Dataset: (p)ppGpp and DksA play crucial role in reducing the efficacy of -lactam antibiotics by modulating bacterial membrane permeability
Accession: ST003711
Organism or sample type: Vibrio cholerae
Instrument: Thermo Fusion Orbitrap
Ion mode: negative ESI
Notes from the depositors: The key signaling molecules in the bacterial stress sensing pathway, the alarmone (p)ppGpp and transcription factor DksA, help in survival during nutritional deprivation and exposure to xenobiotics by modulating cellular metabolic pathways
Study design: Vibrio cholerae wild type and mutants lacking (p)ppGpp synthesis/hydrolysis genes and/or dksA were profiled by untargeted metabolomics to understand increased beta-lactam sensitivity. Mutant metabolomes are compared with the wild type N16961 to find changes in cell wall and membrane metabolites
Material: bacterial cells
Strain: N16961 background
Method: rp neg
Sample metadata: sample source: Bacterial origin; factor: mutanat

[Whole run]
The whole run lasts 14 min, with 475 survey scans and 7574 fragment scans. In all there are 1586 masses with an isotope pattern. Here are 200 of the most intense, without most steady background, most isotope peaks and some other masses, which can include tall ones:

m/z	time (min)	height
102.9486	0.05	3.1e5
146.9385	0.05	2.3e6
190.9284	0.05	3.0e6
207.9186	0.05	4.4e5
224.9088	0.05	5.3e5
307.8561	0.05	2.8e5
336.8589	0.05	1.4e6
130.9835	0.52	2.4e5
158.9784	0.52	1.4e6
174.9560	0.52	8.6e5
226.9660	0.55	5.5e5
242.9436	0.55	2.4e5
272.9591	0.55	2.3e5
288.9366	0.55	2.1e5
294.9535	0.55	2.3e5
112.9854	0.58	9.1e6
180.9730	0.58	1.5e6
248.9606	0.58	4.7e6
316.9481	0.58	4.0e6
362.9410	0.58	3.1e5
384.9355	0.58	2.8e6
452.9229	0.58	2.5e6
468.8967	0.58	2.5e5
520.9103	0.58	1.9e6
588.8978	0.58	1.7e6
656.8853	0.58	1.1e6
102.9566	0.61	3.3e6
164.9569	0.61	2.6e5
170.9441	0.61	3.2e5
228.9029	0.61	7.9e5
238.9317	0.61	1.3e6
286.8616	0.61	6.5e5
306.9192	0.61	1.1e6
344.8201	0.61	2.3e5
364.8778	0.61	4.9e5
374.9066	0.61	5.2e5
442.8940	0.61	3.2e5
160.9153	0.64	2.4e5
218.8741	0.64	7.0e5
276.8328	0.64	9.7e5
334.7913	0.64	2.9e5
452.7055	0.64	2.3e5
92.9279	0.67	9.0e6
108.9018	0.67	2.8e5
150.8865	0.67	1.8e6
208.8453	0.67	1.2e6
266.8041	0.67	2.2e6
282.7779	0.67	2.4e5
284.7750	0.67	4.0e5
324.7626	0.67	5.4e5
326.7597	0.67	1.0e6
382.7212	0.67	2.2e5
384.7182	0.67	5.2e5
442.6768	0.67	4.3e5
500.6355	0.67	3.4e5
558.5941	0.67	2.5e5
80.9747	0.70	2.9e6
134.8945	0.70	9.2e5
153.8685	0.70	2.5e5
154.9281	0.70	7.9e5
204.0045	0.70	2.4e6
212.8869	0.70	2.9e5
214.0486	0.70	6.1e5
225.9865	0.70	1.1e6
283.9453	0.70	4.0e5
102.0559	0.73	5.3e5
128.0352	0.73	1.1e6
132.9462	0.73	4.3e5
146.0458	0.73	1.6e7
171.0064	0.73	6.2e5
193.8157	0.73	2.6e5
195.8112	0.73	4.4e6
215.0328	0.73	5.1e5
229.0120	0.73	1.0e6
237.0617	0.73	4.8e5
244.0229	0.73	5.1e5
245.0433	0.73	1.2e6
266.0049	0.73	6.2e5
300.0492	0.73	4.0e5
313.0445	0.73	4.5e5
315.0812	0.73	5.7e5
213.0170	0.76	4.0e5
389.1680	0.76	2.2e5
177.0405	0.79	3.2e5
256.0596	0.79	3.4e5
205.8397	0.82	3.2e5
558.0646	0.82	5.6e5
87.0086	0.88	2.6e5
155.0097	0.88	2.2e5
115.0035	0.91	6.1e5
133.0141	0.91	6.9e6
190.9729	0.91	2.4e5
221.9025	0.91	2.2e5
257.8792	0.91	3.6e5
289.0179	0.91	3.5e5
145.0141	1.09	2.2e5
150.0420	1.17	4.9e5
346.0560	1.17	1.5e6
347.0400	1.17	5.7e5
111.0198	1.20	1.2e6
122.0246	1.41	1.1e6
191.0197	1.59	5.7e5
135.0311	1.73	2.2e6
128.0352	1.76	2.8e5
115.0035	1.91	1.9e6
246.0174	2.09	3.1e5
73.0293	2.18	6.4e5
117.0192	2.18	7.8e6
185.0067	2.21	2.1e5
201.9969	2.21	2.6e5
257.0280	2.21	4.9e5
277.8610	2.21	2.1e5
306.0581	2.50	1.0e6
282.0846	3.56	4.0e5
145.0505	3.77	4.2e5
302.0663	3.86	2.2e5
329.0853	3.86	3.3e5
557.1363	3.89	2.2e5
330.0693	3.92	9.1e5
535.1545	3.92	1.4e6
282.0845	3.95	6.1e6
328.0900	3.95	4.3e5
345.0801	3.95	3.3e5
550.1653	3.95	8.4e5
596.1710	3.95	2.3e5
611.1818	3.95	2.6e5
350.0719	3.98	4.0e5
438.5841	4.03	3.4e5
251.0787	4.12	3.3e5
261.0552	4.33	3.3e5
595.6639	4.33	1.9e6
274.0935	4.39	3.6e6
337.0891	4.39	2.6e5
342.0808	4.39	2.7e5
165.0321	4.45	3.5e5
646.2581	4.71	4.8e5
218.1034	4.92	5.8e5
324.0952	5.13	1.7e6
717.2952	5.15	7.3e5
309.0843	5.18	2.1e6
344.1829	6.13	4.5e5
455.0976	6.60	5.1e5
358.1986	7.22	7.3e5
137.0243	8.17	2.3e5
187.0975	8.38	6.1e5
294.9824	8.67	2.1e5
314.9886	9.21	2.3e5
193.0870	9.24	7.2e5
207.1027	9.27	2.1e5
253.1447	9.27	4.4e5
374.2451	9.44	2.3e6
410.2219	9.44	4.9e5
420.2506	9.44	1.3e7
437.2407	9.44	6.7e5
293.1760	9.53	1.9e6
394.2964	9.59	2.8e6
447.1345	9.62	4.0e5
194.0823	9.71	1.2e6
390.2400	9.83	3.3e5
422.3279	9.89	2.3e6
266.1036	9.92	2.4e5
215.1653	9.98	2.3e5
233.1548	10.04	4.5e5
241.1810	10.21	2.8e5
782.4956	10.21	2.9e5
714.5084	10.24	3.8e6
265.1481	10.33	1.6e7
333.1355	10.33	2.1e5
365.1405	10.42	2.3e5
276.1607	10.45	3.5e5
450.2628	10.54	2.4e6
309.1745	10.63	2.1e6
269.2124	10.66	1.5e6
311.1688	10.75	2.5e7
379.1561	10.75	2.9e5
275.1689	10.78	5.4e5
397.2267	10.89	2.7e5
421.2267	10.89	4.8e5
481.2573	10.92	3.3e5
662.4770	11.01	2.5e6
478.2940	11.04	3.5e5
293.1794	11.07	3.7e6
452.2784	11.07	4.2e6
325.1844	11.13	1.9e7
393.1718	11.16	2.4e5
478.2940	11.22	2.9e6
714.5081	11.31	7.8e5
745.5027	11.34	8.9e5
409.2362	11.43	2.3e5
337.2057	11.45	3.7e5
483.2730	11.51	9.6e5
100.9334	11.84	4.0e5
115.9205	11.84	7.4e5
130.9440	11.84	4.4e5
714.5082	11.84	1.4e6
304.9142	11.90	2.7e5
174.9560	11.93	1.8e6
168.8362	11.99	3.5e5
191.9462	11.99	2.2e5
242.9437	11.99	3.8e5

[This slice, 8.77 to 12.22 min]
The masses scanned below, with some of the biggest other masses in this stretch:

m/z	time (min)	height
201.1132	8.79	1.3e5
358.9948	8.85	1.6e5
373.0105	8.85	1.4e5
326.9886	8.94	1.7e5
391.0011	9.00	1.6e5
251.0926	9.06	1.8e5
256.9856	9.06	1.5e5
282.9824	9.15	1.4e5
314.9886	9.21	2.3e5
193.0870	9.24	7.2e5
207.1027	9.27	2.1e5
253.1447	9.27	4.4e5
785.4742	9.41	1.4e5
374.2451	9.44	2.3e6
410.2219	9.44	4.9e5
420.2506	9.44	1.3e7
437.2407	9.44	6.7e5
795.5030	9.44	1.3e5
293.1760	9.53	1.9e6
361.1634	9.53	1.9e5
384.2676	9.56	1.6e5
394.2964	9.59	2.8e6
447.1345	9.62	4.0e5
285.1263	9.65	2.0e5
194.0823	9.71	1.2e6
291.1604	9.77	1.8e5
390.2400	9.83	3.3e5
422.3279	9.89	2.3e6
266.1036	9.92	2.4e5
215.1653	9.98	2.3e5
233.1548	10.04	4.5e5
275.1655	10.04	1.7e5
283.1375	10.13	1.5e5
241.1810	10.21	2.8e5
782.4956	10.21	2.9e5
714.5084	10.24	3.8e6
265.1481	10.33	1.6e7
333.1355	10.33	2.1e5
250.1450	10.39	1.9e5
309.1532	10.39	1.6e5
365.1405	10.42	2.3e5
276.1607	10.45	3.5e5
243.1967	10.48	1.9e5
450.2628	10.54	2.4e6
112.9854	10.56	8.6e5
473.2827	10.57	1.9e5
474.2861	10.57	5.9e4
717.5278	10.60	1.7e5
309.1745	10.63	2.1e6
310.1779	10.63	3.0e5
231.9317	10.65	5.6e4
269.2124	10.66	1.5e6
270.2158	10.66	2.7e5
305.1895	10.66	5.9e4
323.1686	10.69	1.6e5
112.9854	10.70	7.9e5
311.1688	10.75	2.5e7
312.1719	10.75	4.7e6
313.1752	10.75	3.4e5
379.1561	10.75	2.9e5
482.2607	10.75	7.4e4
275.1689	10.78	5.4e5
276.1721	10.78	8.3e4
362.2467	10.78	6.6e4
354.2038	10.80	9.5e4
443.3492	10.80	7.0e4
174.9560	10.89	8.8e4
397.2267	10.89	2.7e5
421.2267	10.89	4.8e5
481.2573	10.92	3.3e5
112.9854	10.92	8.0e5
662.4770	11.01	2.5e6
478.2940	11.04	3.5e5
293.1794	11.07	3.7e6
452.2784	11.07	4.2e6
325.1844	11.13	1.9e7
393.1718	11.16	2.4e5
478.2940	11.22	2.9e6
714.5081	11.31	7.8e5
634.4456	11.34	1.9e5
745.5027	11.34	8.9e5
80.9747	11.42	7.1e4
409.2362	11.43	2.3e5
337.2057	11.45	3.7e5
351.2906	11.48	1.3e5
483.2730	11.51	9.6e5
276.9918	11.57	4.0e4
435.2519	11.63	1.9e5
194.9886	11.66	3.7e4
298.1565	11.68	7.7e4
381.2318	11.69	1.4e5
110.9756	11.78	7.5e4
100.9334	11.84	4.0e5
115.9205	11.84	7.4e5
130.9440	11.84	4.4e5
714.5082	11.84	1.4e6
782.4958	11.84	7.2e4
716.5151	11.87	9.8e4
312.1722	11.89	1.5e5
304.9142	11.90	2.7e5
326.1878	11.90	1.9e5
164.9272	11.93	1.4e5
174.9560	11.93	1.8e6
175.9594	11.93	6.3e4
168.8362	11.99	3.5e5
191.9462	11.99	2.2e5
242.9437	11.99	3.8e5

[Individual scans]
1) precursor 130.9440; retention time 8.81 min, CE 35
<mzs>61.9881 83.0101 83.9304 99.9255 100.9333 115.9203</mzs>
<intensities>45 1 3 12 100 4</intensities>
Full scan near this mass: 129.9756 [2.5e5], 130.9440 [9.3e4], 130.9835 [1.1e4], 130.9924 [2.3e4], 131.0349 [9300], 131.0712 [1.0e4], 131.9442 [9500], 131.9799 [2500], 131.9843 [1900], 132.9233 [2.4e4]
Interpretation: Likely inorganic or metal-containing ion. Estimated probability 0.80.

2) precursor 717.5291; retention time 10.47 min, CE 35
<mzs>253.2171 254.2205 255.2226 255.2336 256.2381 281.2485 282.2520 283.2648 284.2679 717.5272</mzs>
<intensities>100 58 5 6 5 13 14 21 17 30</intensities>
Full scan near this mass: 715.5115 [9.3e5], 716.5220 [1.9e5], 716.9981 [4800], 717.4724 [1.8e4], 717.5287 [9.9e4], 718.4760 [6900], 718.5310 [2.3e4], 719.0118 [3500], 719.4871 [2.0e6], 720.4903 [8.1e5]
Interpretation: Tentatively the lipid PE 34:1 (C39H76NO8P, [M-H]-). What was isolated is the M+1 isotope of that ion. Estimated probability 0.51.

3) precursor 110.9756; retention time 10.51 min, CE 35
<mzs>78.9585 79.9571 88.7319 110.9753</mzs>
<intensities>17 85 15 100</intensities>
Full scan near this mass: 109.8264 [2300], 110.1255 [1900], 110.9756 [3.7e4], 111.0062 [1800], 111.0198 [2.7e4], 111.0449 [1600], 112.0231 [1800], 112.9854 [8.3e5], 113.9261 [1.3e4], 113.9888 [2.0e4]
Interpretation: Likely magnesium adduct ion: MgC3H3OS-. Estimated probability 0.68.

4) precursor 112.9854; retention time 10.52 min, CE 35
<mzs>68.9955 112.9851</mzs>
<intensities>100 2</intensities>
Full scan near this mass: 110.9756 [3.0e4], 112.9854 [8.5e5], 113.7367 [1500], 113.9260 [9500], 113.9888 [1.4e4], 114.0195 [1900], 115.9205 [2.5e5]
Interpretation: Likely Trifluoroacetic acid, O=C(O)C(F)(F)F (C2HF3O2, [M-H]-). This scan alone may not settle the call. Estimated probability 0.77.
Candidates for C2HF3O2 [M-H]-, with the chance of each:
- Trifluoroacetic acid, O=C(O)C(F)(F)F: 77%
- not listed: 23%
Peak assignments:
- m/z 68.9955 CF3- (CO2 lost)
- m/z 112.9851 C2F3O2- precursor

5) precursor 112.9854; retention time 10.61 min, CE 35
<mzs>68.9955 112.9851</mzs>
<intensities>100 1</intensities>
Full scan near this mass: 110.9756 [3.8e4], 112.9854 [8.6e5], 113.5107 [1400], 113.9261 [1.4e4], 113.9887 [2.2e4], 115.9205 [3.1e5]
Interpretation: Likely Trifluoroacetic acid, O=C(O)C(F)(F)F (C2HF3O2, [M-H]-). Estimated probability 0.77. Class: Carboxylic acids and derivatives. This scan alone may not settle the call.
Candidates for C2HF3O2 [M-H]-, with the chance of each:
- Trifluoroacetic acid, O=C(O)C(F)(F)F: 77%
- not listed: 23%
Peak assignments:
- m/z 68.9955 CF3- (CO2 lost)
- m/z 112.9851 C2F3O2- precursor

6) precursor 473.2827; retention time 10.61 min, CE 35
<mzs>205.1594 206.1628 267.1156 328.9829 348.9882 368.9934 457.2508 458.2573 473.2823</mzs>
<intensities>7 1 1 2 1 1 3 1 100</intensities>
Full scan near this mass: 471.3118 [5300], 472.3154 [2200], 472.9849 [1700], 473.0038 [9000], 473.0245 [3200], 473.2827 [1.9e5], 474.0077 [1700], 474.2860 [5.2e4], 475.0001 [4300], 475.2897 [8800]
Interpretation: C28H42O4P-; most likely C28H43O4P as [M-H]-. No structure assigned. This scan alone may not settle the call. Estimated probability 0.91.
Candidates for C28H43O4P [M-H]-, with the chance of each:
- bis(2,4-ditert-butylphenyl) hydrogen phosphate, CC(C)(C)c1ccc(OP(=O)(O)Oc2ccc(C(C)(C)C)cc2C(C)(C)C)c(C(C)(C)C)c1: 39%
- bis(3,5-ditert-butyl-4-hydroxyphenyl)phosphinic acid, CC(C)(C)c1cc(P(=O)(O)c2cc(C(C)(C)C)c(O)c(C(C)(C)C)c2)cc(C(C)(C)C)c1O: 10%
- bis(3,5-ditert-butylphenyl) hydrogen phosphate, CC(C)(C)c1cc(OP(=O)(O)Oc2cc(C(C)(C)C)cc(C(C)(C)C)c2)cc(C(C)(C)C)c1: 4%
- not listed: 47%
Peak assignments:
- m/z 205.1594 C14H21O-
- m/z 267.1156 C14H20O3P-
- m/z 457.2508 C27H38O4P- (CH4 lost)
- m/z 458.2573 C27H39O4P-•
- m/z 473.2823 C28H42O4P- precursor

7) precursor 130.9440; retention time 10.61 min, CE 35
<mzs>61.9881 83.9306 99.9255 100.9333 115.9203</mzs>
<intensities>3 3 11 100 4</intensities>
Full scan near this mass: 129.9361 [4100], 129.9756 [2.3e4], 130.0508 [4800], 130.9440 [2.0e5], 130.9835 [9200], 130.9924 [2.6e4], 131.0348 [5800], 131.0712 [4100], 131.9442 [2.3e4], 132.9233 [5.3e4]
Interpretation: Likely inorganic or metal-containing ion. Estimated probability 0.80.

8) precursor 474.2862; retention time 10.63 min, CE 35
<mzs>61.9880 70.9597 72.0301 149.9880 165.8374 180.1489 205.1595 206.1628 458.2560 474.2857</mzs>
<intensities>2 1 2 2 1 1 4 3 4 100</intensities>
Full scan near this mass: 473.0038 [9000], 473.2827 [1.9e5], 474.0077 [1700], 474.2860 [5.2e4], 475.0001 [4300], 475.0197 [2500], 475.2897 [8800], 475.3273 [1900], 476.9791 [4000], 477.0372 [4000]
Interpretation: Composition C28H42O4P-; not identified further. What was isolated is the M+1 isotope of that ion.

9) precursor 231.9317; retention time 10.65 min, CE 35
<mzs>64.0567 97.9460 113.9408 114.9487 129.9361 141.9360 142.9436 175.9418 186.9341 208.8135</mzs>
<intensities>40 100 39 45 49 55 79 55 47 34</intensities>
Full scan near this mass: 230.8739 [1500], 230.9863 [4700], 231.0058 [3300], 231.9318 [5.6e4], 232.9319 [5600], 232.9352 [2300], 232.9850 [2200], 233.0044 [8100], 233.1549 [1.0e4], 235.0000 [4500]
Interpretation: Likely inorganic or metal-containing ion. Estimated probability 0.80.

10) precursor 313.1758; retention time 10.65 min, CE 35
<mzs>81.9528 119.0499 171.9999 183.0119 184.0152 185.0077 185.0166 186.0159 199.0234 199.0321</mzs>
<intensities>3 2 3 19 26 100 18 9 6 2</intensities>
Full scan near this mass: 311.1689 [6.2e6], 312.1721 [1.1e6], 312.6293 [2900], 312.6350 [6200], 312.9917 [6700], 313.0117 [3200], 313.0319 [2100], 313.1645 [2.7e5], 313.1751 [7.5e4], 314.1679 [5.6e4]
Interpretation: Tentative composition C17H27O3S-. What was isolated is the M+2 isotope of that ion. The spectrum may be mixed.

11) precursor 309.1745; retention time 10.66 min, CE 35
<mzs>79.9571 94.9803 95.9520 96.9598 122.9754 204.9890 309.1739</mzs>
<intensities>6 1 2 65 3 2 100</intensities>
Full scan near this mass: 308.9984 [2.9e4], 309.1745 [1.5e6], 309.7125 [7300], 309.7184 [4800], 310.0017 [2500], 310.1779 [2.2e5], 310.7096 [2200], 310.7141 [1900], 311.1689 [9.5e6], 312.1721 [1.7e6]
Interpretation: [M-H]- of C14H30O5S; probably C12-ae1s (tentative), CCCCCCCCCCCCOCCOS(=O)(=O)O or a near isomer. Estimated probability 0.81.
Peak assignments:
- m/z 96.9598 HO4S-
- m/z 122.9754 C2H3O4S- (C12H26O lost)
- m/z 309.1739 C14H29O5S- precursor

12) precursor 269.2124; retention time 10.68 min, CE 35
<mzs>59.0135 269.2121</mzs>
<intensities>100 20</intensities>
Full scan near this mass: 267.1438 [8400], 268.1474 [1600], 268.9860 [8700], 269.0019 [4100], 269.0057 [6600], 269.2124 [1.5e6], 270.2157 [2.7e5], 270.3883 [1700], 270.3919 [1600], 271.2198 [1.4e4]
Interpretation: Composition C16H29O3-; not identified further. This scan alone may not settle the call. Estimated probability 0.93.
Peak assignments:
- m/z 59.0135 C2H3O2-
- m/z 269.2121 C16H29O3- precursor

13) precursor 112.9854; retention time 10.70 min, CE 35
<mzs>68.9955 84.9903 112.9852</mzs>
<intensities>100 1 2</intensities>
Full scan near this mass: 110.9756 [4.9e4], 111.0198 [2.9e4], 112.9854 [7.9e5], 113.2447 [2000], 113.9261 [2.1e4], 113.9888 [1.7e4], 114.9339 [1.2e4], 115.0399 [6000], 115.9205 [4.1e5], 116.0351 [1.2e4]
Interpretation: Likely Trifluoroacetic acid, O=C(O)C(F)(F)F (C2HF3O2, [M-H]-). Estimated probability 0.81.
Candidates for C2HF3O2 [M-H]-, with the chance of each:
- Trifluoroacetic acid, O=C(O)C(F)(F)F: 81%
- not listed: 19%
Peak assignments:
- m/z 68.9955 CF3- (CO2 lost)
- m/z 112.9852 C2F3O2- precursor

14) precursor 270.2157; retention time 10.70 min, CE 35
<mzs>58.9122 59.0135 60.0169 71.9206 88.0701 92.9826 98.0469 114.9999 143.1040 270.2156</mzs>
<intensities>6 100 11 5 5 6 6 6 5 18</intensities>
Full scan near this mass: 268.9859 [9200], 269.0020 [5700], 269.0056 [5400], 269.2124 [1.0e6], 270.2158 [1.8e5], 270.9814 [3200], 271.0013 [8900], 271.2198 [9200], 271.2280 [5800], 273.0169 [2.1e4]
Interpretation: Composition C16H29O3-; not identified further. What was isolated is the M+1 isotope of that ion. Estimated probability 0.93.

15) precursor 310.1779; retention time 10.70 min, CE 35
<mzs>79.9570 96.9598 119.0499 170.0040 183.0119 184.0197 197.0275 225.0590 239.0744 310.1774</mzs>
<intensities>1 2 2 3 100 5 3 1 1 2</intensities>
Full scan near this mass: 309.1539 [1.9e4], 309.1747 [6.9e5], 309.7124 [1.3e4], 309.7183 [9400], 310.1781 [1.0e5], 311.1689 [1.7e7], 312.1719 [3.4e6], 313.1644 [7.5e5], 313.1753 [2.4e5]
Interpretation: Tentative composition C14H29O5S-. What was isolated is the M+1 isotope of that ion.

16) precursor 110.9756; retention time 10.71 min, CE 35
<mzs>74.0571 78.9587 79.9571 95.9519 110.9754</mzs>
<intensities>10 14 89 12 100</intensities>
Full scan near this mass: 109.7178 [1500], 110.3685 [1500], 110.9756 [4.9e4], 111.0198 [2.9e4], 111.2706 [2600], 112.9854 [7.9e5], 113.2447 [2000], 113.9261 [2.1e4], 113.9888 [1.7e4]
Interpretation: Likely magnesium adduct ion: MgC3H3OS-. Estimated probability 0.68.

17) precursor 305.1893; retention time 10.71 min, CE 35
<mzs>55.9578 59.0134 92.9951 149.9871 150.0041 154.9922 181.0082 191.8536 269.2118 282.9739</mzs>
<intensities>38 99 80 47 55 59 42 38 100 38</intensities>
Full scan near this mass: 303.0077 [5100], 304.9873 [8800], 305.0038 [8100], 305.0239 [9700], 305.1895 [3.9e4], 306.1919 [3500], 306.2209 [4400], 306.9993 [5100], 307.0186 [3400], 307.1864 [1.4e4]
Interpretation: Tentative composition C16H30ClO3-. This ion alone may not settle the call. Much of the strong signal is not assigned to this ion.

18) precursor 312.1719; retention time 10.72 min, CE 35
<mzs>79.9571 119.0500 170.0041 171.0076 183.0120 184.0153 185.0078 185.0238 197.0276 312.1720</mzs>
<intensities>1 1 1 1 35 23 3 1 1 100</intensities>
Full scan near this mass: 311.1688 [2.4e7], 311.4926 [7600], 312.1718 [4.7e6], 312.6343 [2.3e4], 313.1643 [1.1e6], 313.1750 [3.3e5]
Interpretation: C17H27O3S-; most likely C17H28O3S as [M-H]-. No structure assigned. What was isolated is the M+1 isotope of that ion. Estimated probability 0.93.

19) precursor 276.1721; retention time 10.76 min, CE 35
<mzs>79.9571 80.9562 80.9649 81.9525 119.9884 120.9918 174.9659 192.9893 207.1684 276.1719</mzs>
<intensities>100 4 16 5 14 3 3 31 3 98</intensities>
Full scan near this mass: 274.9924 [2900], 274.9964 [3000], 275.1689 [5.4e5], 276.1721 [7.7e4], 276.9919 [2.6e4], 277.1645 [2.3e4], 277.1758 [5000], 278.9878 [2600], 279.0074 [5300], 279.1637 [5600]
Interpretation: [M-H]- of C14H28O3S; a weak lead is tetradec-1-ene-1-sulfonic acid, CCCCCCCCCCCCC=CS(=O)(=O)O or something close to it. What was isolated is the M+1 isotope of that ion. Estimated probability 0.51.

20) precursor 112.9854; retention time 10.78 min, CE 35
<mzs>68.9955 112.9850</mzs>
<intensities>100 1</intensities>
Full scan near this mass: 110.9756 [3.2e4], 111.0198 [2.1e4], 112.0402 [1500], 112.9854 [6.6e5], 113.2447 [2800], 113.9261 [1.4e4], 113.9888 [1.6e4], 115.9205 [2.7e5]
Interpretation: Likely Trifluoroacetic acid, O=C(O)C(F)(F)F (C2HF3O2, [M-H]-). This scan alone may not settle the call. Estimated probability 0.77.
Candidates for C2HF3O2 [M-H]-, with the chance of each:
- Trifluoroacetic acid, O=C(O)C(F)(F)F: 77%
- not listed: 23%
Peak assignments:
- m/z 68.9955 CF3- (CO2 lost)
- m/z 112.9850 C2F3O2- precursor

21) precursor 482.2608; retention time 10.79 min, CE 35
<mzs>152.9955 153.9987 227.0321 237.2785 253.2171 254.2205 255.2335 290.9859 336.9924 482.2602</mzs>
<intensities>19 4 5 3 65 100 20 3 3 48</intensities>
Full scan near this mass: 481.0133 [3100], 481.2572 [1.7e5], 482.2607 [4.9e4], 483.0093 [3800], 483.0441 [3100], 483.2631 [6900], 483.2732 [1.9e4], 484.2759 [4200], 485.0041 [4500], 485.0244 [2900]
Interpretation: Composition C22H42O9P-; not identified further. What was isolated is the M+1 isotope of that ion. Estimated probability 0.98.

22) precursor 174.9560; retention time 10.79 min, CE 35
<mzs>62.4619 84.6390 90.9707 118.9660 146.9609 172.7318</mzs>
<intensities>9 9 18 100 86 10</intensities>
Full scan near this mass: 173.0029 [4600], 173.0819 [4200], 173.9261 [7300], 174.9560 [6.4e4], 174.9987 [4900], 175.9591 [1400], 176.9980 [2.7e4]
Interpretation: Likely calcium adduct ion: CaC3H3O6-. Estimated probability 0.89.

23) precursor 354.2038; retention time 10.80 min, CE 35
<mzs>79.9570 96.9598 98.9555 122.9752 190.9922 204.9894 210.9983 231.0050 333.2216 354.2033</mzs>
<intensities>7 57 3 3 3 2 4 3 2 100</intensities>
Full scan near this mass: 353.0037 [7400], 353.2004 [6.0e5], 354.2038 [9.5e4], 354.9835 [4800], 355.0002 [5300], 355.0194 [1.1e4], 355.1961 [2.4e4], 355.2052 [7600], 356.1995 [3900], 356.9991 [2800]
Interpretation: C16H33O6S-; most likely C16H34O6S as [M-H]-. No structure assigned. What was isolated is the M+1 isotope of that ion. Estimated probability 0.93.

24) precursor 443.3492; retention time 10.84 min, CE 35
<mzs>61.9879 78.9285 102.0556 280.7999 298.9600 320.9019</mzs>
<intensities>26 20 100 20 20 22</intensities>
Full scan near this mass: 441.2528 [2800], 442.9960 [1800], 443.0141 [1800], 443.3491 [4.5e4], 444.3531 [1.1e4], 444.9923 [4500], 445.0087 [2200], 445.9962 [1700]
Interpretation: Tentative composition C24H47N2O5-. Estimated probability 0.71.
Peak assignments:
- m/z 102.0556 C4H8NO2-

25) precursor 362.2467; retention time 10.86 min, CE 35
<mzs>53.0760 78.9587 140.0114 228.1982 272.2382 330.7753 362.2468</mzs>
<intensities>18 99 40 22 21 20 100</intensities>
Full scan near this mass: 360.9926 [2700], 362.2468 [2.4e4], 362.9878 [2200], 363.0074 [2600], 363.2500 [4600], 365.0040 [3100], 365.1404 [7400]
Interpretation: Composition C18H37NO4P-; not identified further. This scan alone may not settle the call. Estimated probability 0.91.
Peak assignments:
- m/z 78.9587 O3P-
- m/z 140.0114 C2H7NO4P-
- m/z 362.2468 C18H37NO4P- precursor

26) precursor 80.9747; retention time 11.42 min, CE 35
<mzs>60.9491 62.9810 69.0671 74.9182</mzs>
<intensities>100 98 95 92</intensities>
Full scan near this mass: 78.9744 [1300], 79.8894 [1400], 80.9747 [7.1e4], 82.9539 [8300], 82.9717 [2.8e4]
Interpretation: Likely inorganic or metal-containing ion. Estimated probability 0.65.

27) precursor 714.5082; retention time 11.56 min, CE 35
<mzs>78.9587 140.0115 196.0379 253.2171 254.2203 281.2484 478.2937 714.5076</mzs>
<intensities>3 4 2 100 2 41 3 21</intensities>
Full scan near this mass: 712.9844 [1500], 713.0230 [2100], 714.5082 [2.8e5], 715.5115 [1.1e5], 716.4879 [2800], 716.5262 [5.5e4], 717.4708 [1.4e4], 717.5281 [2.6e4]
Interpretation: Level 3: PE 16:1_18:1 | C39H74NO8P | [M-H]-.
Peak assignments:
- m/z 253.2171 C16H29O2-
- m/z 281.2484 C18H33O2-
- m/z 714.5076 C39H73NO8P- precursor

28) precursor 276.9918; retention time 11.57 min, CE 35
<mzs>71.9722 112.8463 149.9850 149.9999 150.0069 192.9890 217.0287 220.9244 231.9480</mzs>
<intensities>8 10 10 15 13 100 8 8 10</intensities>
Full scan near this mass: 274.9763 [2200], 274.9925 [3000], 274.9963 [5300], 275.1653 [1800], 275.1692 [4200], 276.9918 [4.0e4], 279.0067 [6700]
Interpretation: Tentative composition C6H4F6NaO4-. This ion alone may not settle the call. Estimated probability 0.77.
Peak assignments:
- m/z 192.9890 C5H2F4NaO2- (CH2F2O2 lost)

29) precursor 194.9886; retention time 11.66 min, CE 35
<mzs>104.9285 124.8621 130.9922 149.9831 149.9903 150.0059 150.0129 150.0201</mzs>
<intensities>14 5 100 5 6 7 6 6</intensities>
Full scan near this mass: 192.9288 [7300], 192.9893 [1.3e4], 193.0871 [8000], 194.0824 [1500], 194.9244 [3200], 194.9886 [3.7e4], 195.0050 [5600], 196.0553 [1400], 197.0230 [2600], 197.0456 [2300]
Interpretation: C4HF6O2-; most likely C4H2F6O2 as [M-H]-. No structure assigned. Estimated probability 0.87.
Candidates for C4H2F6O2 [M-H]-, with the chance of each:
- 3,3,3-trifluoro-2-(trifluoromethyl)propanoic acid, O=C(O)C(C(F)(F)F)C(F)(F)F: 40%
- 2,2,3,3,4,4-hexafluorobutanoic acid, O=C(O)C(F)(F)C(F)(F)C(F)F: 3%
- not listed: 57%
Peak assignments:
- m/z 130.9922 C3F5- (CHFO2 lost)

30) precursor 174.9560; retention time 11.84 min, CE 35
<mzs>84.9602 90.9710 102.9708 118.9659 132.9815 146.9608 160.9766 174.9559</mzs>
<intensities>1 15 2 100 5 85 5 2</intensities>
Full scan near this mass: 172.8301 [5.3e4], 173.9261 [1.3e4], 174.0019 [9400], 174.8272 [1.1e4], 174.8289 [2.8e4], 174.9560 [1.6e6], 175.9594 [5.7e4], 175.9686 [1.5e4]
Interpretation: Likely calcium adduct ion: CaC3H3O6-. Estimated probability 0.89.

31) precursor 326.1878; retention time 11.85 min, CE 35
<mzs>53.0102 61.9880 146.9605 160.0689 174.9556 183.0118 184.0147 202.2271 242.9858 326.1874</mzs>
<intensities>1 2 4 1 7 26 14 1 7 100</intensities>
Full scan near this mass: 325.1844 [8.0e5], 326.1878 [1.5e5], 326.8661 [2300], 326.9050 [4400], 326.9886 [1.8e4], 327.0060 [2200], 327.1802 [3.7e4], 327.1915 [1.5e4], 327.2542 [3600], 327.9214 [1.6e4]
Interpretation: Composition C18H29O3S-; not identified further. What was isolated is the M+1 isotope of that ion.

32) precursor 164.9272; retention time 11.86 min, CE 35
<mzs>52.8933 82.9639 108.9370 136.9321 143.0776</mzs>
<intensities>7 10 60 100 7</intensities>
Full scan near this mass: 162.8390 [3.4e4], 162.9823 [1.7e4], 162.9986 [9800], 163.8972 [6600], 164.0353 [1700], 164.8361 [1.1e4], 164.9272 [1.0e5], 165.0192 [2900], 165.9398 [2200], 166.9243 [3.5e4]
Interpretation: Likely inorganic or metal-containing ion. Estimated probability 0.65.

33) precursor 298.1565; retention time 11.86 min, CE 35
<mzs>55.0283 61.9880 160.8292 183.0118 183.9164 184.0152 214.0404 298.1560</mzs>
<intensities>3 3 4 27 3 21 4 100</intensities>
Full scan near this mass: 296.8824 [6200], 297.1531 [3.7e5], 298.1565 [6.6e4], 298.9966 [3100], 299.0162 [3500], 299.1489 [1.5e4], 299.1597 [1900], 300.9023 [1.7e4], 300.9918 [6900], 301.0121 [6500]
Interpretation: Composition C16H25O3S-; not identified further. What was isolated is the M+1 isotope of that ion.

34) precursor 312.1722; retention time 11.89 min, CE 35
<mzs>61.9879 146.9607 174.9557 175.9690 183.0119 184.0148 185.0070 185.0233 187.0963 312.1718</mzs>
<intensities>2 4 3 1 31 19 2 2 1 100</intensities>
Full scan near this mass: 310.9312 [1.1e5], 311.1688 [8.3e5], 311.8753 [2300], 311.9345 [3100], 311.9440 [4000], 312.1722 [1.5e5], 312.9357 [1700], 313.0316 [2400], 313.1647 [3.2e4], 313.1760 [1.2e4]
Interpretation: C17H27O3S-; most likely C17H28O3S as [M-H]-. No structure assigned. Estimated probability 0.93. Class: Benzene and substituted derivatives. What was isolated is the M+1 isotope of that ion.

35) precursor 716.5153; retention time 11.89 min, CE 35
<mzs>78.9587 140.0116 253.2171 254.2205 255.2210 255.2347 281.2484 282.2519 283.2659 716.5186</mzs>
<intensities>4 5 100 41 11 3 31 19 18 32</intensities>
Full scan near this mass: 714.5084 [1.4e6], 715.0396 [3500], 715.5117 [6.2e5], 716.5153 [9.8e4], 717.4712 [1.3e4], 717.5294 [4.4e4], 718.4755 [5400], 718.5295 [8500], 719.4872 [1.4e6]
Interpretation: Probably PE 34:2, C39H74NO8P, as [M-H]-. What was isolated is the M+2 isotope of that ion. Estimated probability 0.86.

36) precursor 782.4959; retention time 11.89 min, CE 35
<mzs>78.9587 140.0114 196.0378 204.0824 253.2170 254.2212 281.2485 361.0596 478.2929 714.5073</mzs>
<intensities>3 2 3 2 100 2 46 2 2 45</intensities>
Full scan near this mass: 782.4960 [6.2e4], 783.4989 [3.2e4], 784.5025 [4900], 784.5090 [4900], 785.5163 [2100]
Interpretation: This mass peaks at the same time as that of scan 27, and the two masses fit one molecule, C39H74NO8P, as [M-H]- there and [M-H+HCOONa]- here. Probably PE 34:2, C39H74NO8P, as [M-H+HCOONa]-. This ion alone may not settle the call. Estimated probability 0.89.
Peak assignments:
- m/z 253.2170 C16H29O2-
- m/z 281.2485 C18H33O2-
- m/z 714.5073 C39H73NO8P- (CHNaO2 lost)

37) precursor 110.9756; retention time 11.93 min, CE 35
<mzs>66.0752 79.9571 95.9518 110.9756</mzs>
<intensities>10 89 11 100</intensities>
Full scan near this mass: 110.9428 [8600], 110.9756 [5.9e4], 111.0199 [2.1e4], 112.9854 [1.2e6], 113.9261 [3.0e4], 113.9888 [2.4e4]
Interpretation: Tentative composition CH3O4S-. Estimated probability 0.51.
Candidates for CH4O4S [M-H]-, with the chance of each:
- Methyl bisulfate, COS(=O)(=O)O: 41%
- not listed: 59%

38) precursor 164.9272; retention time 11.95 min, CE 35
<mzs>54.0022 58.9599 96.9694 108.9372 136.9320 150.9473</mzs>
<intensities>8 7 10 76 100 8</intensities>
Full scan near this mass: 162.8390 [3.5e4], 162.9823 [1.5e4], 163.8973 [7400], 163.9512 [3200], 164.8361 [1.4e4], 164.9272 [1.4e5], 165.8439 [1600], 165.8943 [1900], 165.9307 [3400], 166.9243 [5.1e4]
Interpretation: Likely inorganic or metal-containing ion. Estimated probability 0.80.

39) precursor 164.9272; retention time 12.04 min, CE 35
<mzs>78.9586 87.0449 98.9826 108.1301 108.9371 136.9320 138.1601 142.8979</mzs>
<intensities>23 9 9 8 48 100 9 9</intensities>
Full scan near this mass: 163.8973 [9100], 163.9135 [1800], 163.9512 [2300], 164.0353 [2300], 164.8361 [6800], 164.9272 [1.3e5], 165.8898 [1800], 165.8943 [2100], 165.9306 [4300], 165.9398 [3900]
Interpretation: Likely inorganic or metal-containing ion. Estimated probability 0.80.

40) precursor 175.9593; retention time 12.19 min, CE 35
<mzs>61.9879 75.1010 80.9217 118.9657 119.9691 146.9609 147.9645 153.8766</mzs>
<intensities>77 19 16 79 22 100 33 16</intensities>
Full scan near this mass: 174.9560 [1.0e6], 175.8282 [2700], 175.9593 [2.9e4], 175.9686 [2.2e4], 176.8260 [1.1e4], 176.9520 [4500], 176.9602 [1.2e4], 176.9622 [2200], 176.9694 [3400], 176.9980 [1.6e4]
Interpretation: Likely inorganic or metal-containing ion. Estimated probability 0.80.

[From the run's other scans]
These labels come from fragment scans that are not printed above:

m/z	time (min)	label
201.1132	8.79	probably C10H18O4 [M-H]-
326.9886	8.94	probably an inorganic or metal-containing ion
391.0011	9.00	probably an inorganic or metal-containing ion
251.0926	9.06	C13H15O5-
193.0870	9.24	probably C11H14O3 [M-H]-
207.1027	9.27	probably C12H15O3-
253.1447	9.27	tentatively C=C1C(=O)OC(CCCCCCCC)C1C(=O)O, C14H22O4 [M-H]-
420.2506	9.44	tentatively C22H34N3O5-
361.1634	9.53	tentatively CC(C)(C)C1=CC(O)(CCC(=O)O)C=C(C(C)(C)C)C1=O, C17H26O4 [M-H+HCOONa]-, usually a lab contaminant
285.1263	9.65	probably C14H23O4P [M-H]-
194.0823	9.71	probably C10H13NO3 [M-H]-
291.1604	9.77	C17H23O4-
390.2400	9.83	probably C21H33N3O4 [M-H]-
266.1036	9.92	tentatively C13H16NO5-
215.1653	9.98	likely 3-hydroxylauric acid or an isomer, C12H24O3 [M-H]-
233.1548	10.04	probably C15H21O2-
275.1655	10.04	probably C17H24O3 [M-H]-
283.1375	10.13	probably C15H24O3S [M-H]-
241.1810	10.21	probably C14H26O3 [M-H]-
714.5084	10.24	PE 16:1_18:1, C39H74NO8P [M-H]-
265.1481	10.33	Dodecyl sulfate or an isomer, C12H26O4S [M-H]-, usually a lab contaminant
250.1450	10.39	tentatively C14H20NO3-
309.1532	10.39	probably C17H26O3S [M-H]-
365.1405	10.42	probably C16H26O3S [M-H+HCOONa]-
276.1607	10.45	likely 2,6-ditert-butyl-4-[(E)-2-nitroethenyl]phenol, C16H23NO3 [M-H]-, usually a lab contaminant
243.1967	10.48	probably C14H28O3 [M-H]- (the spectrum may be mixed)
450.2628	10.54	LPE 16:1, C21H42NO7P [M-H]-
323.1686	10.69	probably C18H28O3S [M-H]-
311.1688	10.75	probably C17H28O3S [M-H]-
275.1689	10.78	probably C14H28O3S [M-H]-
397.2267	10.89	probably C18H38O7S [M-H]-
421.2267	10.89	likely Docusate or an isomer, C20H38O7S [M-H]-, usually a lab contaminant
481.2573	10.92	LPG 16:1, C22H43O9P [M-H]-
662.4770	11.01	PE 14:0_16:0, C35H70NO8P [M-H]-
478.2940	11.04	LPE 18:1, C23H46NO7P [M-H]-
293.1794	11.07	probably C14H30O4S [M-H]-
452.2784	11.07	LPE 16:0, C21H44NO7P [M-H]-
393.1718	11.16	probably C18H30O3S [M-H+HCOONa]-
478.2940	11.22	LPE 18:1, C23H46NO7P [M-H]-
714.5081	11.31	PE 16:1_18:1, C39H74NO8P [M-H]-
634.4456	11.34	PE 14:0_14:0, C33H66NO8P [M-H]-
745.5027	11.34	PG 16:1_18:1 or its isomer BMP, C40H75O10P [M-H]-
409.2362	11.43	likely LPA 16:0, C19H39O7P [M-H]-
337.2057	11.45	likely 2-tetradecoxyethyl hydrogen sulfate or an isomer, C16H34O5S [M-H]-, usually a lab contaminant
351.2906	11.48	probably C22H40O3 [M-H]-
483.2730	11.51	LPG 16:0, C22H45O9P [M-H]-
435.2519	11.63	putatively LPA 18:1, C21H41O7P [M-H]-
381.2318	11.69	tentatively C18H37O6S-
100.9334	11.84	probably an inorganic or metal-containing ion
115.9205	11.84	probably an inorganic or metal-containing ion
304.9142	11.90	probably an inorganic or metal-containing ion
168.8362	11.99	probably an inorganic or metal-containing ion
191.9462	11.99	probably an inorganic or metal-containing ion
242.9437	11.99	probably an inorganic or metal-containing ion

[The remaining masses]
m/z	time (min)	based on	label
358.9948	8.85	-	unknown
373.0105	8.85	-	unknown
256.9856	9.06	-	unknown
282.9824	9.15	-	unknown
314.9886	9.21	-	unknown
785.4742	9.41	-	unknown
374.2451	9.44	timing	probably [M-H]- of the molecule that gives 420.2506 (tentatively C21H33N3O3)
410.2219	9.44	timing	probably [M+Cl]- of the molecule that gives 420.2506 (tentatively C21H33N3O3)
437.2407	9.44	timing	probably [M+NO3]- of the molecule that gives 420.2506 (tentatively C21H33N3O3)
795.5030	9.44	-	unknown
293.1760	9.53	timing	probably [M-H]- of the molecule that gives 361.1634 (tentatively CC(C)(C)C1=CC(O)(CCC(=O)O)C=C(C(C)(C)C)C1=O), usually a lab contaminant
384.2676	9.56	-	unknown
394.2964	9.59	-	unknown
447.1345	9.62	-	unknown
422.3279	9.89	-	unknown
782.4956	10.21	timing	probably [M-H+HCOONa]- of the molecule that gives 714.5084 (PE 16:1_18:1)
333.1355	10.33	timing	probably [M-H+HCOONa]- of the molecule that gives 265.1481 (Dodecyl sulfate or an isomer), usually a lab contaminant
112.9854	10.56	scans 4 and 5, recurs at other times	likely Trifluoroacetic acid, C2HF3O2 [M-H]-, usually a lab contaminant (perhaps background, or a peak's tail)
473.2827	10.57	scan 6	probably C28H43O4P [M-H]-
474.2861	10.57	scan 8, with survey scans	probably an isotope peak of 473.2827
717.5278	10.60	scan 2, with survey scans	probably an isotope peak of 716.5242
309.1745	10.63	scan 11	likely C12-ae1s (tentative) or an isomer, C14H30O5S [M-H]-, usually a lab contaminant
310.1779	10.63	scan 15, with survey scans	probably an isotope peak of 309.1745
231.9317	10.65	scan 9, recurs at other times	probably an inorganic or metal-containing ion (perhaps background, or a peak's tail)
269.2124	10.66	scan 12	probably C16H29O3-
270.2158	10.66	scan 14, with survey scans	probably an isotope peak of 269.2124
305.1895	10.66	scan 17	tentatively C16H30ClO3- (the spectrum may be mixed)
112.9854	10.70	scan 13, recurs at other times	likely Trifluoroacetic acid, C2HF3O2 [M-H]-, usually a lab contaminant (perhaps background, or a peak's tail)
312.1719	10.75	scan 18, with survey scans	probably an isotope peak of 311.1688
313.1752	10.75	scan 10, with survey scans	probably an isotope peak of 311.1688
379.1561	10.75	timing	probably [M-H+HCOONa]- of the molecule that gives 311.1688 (C17H28O3S)
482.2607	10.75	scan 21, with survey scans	probably an isotope peak of 481.2572
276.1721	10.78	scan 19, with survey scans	probably an isotope peak of 275.1689
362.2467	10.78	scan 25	probably C18H37NO4P-
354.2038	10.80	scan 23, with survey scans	probably an isotope peak of 353.2004
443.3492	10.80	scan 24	tentatively C24H47N2O5-
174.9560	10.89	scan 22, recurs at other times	probably a calcium adduct ion (perhaps background, or a peak's tail)
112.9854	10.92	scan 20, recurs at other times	likely Trifluoroacetic acid, C2HF3O2 [M-H]-, usually a lab contaminant (perhaps background, or a peak's tail)
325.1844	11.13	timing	probably [M-H]- of the molecule that gives 393.1718 (C18H30O3S)
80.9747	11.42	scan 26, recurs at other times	probably an inorganic or metal-containing ion (perhaps background, or a peak's tail)
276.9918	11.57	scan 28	tentatively C6H4F6NaO4-
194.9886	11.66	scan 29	probably C4H2F6O2 [M-H]-
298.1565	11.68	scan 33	perhaps an isotope peak of C16H25O3S-
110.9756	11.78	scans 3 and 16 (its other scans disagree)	probably a magnesium adduct ion
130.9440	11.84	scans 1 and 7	probably an inorganic or metal-containing ion
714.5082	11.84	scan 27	PE 16:1_18:1, C39H74NO8P [M-H]-
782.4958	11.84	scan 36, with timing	probably [M-H+HCOONa]- of the molecule that gives 714.5082 (PE 16:1_18:1)
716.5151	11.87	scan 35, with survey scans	probably an isotope peak of 714.5082
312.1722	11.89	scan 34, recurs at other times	perhaps an isotope peak of C17H27O3S- (perhaps background, or a peak's tail)
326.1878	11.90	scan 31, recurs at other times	perhaps an isotope peak of C18H29O3S- (perhaps background, or a peak's tail)
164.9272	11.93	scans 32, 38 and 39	probably an inorganic or metal-containing ion
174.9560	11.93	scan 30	probably a calcium adduct ion
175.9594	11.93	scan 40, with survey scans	probably an isotope peak of 174.9560

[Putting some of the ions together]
- At 9.44 min, 4 masses probably come from one molecule, C21H33N3O3: 420.2506 [M+HCOO]-, 374.2451 [M-H]-, 410.2219 [M+Cl]- and 437.2407 [M+NO3]-.
- At 9.53 min, 2 masses probably come from one molecule, tentatively CC(C)(C)C1=CC(O)(CCC(=O)O)C=C(C(C)(C)C)C1=O (C17H26O4), usually a lab contaminant: 361.1634 [M-H+HCOONa]- and 293.1760 [M-H]-.
- At 10.24 min, 2 masses probably come from one molecule, PE 16:1_18:1 (C39H74NO8P): 714.5084 [M-H]- and 782.4956 [M-H+HCOONa]-.
- At 10.33 min, 2 masses probably come from one molecule, Dodecyl sulfate or an isomer (C12H26O4S), usually a lab contaminant: 265.1481 [M-H]- and 333.1355 [M-H+HCOONa]-.
- At 10.75 min, 2 masses probably come from one molecule, C17H28O3S: 311.1688 [M-H]- and 379.1561 [M-H+HCOONa]-.
- At 11.16 min, 2 masses probably come from one molecule, C18H30O3S: 393.1718 [M-H+HCOONa]- and 325.1844 [M-H]-.
- At 11.84 min, 2 masses probably come from one molecule, PE 16:1_18:1 (C39H74NO8P): 714.5082 [M-H]- and 782.4958 [M-H+HCOONa]-.